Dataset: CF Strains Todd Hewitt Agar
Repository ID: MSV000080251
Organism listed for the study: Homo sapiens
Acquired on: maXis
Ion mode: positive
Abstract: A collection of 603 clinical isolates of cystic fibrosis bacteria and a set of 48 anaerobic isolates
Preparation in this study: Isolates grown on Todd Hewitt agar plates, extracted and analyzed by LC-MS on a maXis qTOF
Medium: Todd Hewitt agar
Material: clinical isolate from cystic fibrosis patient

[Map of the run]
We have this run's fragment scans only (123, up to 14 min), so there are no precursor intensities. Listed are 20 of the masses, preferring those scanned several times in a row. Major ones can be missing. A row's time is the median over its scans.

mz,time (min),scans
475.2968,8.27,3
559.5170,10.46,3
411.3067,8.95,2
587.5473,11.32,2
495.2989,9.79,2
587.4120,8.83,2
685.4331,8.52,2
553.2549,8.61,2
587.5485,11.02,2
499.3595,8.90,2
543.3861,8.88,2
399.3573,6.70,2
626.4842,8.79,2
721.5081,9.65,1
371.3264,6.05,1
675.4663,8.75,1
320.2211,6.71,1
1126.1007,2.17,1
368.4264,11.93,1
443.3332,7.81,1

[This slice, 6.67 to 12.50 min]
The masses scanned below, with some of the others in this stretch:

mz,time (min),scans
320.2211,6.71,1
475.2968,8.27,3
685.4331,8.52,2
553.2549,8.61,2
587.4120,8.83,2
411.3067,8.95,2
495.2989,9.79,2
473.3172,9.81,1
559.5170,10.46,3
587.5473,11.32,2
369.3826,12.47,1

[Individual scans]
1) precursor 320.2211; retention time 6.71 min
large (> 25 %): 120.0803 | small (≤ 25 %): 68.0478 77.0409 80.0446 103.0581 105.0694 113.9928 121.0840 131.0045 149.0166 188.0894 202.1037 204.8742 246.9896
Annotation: C19H30NO3+; most likely C19H29NO3 as [M+H]+. No structure assigned.

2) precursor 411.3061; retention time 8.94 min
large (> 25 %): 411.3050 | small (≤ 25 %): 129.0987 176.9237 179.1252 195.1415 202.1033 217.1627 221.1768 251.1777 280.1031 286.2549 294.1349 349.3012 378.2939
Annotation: Ion formula probably C22H44NaO5+. This ion alone may not settle the call.

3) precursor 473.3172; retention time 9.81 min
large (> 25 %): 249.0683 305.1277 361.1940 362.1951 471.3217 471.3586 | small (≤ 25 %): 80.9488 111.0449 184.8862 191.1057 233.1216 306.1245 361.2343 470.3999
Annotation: Fragments with one fitting formula: 111.0449 C6H7O2+.

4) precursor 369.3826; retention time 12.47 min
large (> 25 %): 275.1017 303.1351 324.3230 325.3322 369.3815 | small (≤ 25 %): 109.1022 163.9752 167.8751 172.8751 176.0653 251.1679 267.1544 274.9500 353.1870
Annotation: Ion formula probably C23H49N2O+.

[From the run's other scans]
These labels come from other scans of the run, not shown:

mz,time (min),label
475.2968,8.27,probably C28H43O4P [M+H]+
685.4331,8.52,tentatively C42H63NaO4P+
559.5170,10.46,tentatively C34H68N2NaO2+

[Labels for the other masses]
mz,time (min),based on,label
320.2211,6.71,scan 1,probably C19H29NO3 [M+H]+
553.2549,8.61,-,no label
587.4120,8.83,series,"likely an ethoxylated polymer, in a series with steps of C2H4O"
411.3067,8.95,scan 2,"tentatively C22H44NaO5+, in a PEG-type series, so probably a contaminant"
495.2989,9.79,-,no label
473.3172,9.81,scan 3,no label
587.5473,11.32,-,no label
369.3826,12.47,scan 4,tentatively C23H49N2O+